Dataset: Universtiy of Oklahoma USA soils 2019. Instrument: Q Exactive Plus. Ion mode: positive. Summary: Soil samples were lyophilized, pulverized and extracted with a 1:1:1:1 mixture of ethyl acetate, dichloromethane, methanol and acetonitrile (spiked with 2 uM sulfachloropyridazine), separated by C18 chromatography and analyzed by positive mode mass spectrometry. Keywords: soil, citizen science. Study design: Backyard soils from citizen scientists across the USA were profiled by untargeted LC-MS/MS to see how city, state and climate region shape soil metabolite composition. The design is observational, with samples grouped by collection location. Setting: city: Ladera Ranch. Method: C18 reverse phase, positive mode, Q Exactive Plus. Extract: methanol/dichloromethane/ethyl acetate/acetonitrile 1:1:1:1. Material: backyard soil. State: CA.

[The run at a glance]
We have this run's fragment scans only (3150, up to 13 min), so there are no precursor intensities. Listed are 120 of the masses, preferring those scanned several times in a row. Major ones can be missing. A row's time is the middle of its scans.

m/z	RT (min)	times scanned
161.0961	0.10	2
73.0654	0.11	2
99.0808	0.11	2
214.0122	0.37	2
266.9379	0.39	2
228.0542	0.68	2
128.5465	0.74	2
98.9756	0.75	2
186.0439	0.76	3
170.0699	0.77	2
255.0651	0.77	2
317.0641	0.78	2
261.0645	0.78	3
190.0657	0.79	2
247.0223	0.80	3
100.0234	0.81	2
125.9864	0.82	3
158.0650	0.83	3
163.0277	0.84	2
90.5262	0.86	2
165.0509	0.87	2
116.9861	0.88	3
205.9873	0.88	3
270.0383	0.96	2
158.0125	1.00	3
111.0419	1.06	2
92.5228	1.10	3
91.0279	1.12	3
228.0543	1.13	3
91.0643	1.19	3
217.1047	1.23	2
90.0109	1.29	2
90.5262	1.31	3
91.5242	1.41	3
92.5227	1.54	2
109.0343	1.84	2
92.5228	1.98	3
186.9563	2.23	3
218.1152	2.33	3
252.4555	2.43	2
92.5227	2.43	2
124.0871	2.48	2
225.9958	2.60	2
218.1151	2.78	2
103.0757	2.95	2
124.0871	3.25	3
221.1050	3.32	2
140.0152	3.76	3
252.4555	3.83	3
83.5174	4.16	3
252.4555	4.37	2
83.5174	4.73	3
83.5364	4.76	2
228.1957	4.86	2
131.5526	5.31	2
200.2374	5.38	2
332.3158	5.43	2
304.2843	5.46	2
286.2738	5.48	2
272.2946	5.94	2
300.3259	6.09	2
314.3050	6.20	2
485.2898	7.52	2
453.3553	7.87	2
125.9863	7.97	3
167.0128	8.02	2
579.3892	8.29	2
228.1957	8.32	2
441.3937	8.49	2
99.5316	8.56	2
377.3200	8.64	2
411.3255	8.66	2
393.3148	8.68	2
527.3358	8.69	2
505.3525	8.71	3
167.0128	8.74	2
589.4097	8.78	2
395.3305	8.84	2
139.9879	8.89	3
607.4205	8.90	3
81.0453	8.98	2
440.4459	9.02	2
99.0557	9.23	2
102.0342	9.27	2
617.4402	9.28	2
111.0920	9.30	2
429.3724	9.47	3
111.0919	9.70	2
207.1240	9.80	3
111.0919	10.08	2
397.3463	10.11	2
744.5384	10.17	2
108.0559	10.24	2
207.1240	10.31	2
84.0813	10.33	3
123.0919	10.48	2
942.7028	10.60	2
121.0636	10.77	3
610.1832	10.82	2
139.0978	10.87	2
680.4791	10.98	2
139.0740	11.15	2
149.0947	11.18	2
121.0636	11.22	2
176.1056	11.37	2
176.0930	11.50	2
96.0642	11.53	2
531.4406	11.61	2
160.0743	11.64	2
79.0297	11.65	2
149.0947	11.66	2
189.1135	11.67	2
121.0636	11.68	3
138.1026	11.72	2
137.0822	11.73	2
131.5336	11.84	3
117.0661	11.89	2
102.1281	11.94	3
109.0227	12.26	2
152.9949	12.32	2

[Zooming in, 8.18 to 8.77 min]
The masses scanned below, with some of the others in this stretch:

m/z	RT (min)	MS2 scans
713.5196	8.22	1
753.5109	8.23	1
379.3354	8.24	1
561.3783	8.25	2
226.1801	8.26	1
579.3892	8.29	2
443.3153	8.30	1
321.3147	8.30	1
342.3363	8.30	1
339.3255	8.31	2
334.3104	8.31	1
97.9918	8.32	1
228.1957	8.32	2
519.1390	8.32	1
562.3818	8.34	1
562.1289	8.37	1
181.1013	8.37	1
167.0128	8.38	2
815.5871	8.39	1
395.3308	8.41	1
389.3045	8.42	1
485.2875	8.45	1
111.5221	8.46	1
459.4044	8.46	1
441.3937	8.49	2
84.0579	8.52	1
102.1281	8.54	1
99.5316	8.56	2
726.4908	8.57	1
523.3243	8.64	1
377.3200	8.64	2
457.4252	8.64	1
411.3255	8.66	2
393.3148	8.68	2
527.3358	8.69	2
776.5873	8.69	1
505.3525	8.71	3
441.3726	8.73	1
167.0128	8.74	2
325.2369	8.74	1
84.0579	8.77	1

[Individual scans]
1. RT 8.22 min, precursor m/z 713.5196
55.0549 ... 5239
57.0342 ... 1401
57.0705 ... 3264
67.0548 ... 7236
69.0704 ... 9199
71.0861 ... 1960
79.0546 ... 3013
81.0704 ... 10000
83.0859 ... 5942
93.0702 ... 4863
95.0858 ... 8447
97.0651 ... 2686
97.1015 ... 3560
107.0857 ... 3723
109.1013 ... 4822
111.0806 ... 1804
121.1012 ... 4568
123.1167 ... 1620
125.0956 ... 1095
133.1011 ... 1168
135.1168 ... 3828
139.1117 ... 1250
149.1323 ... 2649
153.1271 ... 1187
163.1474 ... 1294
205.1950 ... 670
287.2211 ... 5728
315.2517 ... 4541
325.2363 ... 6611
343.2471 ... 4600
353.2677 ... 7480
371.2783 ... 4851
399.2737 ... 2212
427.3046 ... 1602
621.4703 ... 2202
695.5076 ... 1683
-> Fragments: 81.0704 C6H9+, 69.0704 C5H9+. Level 4: C40H72O10 | [M+H]+.

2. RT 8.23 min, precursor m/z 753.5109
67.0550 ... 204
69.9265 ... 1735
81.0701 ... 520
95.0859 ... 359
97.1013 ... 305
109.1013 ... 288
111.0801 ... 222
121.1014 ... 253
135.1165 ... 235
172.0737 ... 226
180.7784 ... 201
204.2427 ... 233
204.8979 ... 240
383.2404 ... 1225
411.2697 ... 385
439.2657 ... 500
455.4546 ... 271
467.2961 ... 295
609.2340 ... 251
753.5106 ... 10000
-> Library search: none. No formula scored well. Low-mass fragments fit 121.1014 C9H13+, 109.1013 C8H13+, 97.1013 C7H13+, 95.0859 C7H11+, 81.0701 C6H9+.

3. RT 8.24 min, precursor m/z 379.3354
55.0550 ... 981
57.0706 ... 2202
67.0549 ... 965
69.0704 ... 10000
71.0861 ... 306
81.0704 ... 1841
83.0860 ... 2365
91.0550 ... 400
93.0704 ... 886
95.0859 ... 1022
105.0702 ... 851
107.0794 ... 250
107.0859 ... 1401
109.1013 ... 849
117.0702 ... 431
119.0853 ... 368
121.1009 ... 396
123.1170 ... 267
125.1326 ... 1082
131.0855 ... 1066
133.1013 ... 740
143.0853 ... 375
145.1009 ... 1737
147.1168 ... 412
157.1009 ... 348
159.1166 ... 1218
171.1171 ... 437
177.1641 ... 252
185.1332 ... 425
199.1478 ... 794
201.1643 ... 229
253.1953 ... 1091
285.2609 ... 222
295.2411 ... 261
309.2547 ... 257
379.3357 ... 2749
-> Fragments: 83.0860 C6H11+, 69.0704 C5H9+. Composition C28H43+; not identified further. Class: Steroids and steroid derivatives.
Candidates, with the chance of each: Ergosterol, CC(C)C(C)C=CC(C)C1CCC2C3=CC=C4CC(O)CCC4(C)C3CCC21C as [M+H-H2O]+ 0.26; CC(C)C(C)C=CC(C)C1CCC2C3C(O)C=C4CC(O)CCC4(C)C3CCC12C as [M+H-2H2O]+ 0.08; CC1=C(C=CC2=CCCC3(C)C2CCC3C(C)C=CC(C)C(C)C)CC(O)CC1 as [M+H-H2O]+ 0.04; ergosta-7,22-diene-3beta,6beta-diol, CC(C)C(C)C=CC(C)C1CCC2C3=CC(O)C4CC(O)CCC4(C)C3CCC21C as [M+H-2H2O]+ 0.03; other 0.59

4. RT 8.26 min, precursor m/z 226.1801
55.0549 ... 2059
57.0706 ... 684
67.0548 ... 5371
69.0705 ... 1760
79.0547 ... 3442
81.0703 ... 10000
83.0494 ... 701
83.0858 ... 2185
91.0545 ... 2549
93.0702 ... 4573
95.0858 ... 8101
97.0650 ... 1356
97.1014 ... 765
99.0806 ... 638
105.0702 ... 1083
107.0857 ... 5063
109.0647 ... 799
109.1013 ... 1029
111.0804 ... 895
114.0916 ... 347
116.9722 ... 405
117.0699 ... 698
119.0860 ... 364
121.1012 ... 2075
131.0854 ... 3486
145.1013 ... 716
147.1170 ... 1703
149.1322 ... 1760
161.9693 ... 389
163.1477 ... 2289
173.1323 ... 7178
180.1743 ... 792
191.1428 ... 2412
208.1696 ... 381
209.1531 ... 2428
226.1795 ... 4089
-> Assigned ions: 95.0858 C7H11+, 81.0703 C6H9+. Composition C13H24NO2+; not identified further.

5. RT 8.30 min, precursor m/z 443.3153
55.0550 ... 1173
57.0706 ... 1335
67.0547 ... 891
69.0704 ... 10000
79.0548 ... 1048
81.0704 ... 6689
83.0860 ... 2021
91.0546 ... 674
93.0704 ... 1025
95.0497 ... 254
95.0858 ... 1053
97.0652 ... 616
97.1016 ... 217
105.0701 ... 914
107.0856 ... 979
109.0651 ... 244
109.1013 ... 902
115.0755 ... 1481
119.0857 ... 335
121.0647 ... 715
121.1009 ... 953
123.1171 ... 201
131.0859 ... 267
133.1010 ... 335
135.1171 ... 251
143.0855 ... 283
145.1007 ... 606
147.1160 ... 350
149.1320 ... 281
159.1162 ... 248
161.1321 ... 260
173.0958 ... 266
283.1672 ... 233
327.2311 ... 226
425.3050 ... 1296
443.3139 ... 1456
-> Assigned ions: 83.0860 C6H11+, 81.0704 C6H9+, 69.0704 C5H9+. Composition C28H43O4+; not identified further.

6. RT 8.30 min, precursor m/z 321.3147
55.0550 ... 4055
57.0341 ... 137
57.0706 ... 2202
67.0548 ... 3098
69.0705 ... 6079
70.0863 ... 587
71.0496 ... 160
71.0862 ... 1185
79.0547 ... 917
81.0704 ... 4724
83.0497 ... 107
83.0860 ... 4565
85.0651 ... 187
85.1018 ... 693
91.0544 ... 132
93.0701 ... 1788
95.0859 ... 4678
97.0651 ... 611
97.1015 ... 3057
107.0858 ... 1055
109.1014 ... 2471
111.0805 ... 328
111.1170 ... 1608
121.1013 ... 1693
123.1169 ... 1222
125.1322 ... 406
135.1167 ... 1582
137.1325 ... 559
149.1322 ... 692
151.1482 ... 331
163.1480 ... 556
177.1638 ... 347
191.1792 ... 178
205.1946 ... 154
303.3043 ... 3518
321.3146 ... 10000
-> Composition C22H41O+; not identified further. Class: Fatty Acyls.

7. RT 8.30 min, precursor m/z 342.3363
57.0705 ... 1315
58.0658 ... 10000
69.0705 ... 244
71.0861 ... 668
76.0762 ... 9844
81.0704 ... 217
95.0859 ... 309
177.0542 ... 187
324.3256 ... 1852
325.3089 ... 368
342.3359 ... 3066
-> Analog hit: Lauric isopropanolamide | CCCCCCCCCCCC(=O)NCC(C)O | [M+H]+ | delta +84.0939 | +C6H12. That gives C21H43NO2 ([M+H]+). Suggests C6H12 more (longer chain).

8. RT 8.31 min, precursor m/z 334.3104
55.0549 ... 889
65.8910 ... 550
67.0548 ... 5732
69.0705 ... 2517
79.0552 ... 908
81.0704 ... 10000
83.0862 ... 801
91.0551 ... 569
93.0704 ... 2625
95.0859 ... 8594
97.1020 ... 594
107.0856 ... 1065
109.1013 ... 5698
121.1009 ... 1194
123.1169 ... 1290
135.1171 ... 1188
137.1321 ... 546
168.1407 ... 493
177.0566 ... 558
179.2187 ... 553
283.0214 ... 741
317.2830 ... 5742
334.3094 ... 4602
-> Assigned product ions: 317.2830 C22H37O+, 95.0859 C7H11+, 81.0704 C6H9+. Composition C22H40NO+; not identified further.

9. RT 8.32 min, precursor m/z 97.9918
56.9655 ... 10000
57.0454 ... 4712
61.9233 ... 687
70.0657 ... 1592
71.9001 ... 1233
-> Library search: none. No formula scored well.

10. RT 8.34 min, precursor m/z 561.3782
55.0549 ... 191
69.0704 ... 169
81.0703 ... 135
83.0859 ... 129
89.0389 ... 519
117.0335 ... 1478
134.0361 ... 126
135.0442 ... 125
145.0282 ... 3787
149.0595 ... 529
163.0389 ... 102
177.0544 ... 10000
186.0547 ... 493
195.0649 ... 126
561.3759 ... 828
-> Assigned product ions: 177.0544 C10H9O3+, 145.0282 C9H5O2+, 117.0335 C8H5O+. Likely COc1cc(C=CC(=O)OCC2COC(=O)CCCCCCCCCCCCCCCCCCCO2)ccc1O (C33H52O7, [M+H]+).
Candidates for C33H52O7 [M+H]+, with the chance of each: COc1cc(C=CC(=O)OCC2COC(=O)CCCCCCCCCCCCCCCCCCCO2)ccc1O 0.71; other 0.29

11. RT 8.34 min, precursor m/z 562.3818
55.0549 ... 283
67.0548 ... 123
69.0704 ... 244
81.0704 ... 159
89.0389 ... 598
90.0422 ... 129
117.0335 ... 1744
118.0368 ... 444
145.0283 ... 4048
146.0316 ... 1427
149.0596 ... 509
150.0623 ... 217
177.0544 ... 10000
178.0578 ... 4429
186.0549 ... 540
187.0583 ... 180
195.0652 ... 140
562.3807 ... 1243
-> [M+H]+ of C33H52O7; best candidate, uncertain: COc1cc(C=CC(=O)OCC2COC(=O)CCCCCCCCCCCCCCCCCCCO2)ccc1O. The selected precursor is its M+1 isotope peak.

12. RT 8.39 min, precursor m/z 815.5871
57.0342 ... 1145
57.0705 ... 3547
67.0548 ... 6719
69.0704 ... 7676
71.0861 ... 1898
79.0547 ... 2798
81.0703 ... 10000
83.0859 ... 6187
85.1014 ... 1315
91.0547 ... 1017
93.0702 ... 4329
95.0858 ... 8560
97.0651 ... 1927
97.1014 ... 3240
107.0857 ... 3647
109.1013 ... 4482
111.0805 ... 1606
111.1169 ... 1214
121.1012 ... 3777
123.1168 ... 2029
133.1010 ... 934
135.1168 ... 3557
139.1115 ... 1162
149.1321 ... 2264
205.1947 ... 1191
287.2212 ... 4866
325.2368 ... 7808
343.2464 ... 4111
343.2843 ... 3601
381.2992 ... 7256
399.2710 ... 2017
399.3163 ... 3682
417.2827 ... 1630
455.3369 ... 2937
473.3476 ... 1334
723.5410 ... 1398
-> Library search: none. No formula scored well. Low-mass fragments fit 95.0858 C7H11+, 83.0859 C6H11+, 81.0703 C6H9+, 69.0704 C5H9+, 67.0548 C5H7+.

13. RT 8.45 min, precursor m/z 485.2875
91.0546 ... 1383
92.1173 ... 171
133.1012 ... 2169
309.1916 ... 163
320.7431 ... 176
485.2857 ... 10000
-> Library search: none. Ranked ion formulas (unconfirmed): C22H46O9P+ 0.58. If right, neutral C22H45O9P, [M+H]+. If C22H46O9P+: assigned ions: 133.1012 C10H13+, 91.0546 C7H7+.

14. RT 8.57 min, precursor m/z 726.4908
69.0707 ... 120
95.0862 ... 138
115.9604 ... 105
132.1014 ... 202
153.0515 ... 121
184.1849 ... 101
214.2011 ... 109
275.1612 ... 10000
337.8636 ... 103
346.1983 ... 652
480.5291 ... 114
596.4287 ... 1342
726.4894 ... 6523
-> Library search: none. Ranked ion formulas (unconfirmed): C38H68N3O10+ 0.24; C41H69NNaO8+ 0.18.

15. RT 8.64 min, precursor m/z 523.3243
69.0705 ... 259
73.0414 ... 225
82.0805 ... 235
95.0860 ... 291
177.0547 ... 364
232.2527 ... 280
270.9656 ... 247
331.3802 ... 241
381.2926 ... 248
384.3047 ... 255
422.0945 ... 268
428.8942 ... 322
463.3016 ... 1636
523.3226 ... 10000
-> Peaks explained: 463.3016 C25H44NaO6+, 177.0547 C10H9O3+. Best ion formula, uncertain: C27H48NaO8+.
Candidates for C27H48O8 [M+Na]+, with the chance of each: 2,3-diacetyloxypropyl 12-acetyloxyoctadecanoate, CCCCCCC(CCCCCCCCCCC(=O)OCC(COC(C)=O)OC(C)=O)OC(C)=O 0.44; other 0.56

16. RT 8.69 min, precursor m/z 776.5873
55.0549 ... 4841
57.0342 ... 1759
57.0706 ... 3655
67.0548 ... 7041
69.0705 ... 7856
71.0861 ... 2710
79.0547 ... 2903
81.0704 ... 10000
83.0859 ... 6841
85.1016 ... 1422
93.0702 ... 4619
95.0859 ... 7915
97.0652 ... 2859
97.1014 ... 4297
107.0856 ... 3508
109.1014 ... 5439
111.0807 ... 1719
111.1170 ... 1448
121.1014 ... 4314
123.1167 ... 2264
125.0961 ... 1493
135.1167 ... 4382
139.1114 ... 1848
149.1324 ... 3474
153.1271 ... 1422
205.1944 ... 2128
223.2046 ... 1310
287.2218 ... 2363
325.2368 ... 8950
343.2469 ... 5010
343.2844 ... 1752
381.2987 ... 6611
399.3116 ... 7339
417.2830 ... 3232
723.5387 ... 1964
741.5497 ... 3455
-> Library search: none. No formula scored well. Neutral losses: H2O + NH3 to 741.5497. Low-mass fragments fit 95.0859 C7H11+, 83.0859 C6H11+, 81.0704 C6H9+, 69.0705 C5H9+, 67.0548 C5H7+.

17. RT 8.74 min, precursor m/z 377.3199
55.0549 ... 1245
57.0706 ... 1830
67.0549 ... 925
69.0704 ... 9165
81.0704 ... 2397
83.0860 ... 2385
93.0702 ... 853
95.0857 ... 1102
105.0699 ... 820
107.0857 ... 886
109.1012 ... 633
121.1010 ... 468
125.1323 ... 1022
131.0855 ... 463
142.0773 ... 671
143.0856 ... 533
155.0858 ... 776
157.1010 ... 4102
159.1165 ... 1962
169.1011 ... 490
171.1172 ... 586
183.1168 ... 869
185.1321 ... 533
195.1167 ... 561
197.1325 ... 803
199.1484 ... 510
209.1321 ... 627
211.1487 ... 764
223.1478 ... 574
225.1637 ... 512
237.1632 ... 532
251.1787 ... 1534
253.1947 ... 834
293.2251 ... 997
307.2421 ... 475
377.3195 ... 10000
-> Fragment formulas: 157.1010 C12H13+, 83.0860 C6H11+, 81.0704 C6H9+, 69.0704 C5H9+. Composition C28H41+; not identified further. Class: Steroids and steroid derivatives.

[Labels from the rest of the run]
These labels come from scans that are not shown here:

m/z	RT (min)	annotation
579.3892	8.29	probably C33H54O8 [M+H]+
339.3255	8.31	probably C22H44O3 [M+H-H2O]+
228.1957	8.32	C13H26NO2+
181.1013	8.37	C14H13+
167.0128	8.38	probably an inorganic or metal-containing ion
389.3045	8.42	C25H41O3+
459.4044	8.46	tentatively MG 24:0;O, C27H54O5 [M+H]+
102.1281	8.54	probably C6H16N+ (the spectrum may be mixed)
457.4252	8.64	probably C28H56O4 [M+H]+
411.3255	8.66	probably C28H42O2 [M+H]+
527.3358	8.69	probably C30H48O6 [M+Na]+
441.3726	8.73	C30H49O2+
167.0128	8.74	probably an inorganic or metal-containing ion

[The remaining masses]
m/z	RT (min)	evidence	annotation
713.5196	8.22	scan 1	probably C40H72O10 [M+H]+
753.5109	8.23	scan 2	unknown
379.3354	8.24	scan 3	C28H43+
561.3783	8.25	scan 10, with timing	likely COc1cc(C=CC(=O)OCC2COC(=O)CCCCCCCCCCCCCCCCCCCO2)ccc1O, C33H52O7 [M+H]+, though it may just be [M+H-H2O]+ of the molecule that gives 579.3892 (C33H54O8)
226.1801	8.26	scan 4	C13H24NO2+
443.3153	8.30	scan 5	C28H43O4+
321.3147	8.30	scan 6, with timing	probably [M+H-2H2O]+ of the molecule that gives 339.3255 (C22H44O3)
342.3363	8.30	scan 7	probably C21H43NO2 [M+H]+
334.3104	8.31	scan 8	C22H40NO+
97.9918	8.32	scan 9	unknown
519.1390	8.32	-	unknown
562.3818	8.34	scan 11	perhaps an isotope peak of C33H53O7+
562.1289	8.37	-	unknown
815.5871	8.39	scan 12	unknown
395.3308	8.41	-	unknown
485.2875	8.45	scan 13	unknown
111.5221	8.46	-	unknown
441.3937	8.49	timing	probably [M+H-H2O]+ of the molecule that gives 459.4044 (tentatively MG 24:0;O)
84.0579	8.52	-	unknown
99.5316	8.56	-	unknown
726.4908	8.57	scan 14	unknown
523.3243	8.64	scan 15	tentatively C27H48NaO8+
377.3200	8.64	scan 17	C28H41+
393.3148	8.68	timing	probably [M+H-H2O]+ of the molecule that gives 411.3255 (C28H42O2)
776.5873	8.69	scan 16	unknown
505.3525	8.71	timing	probably [M+H]+ of the molecule that gives 527.3358 (C30H48O6)
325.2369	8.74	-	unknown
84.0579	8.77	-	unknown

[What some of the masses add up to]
- At 8.31 min, 2 masses probably come from one molecule, C22H44O3: 339.3255 [M+H-H2O]+ and 321.3147 [M+H-2H2O]+.
- At 8.46 min, 2 masses probably come from one molecule, tentatively MG 24:0;O (C27H54O5): 459.4044 [M+H]+ and 441.3937 [M+H-H2O]+.
- At 8.66 min, 2 masses probably come from one molecule, C28H42O2: 411.3255 [M+H]+ and 393.3148 [M+H-H2O]+.
- At 8.69 min, 2 masses probably come from one molecule, C30H48O6: 527.3358 [M+Na]+ and 505.3525 [M+H]+.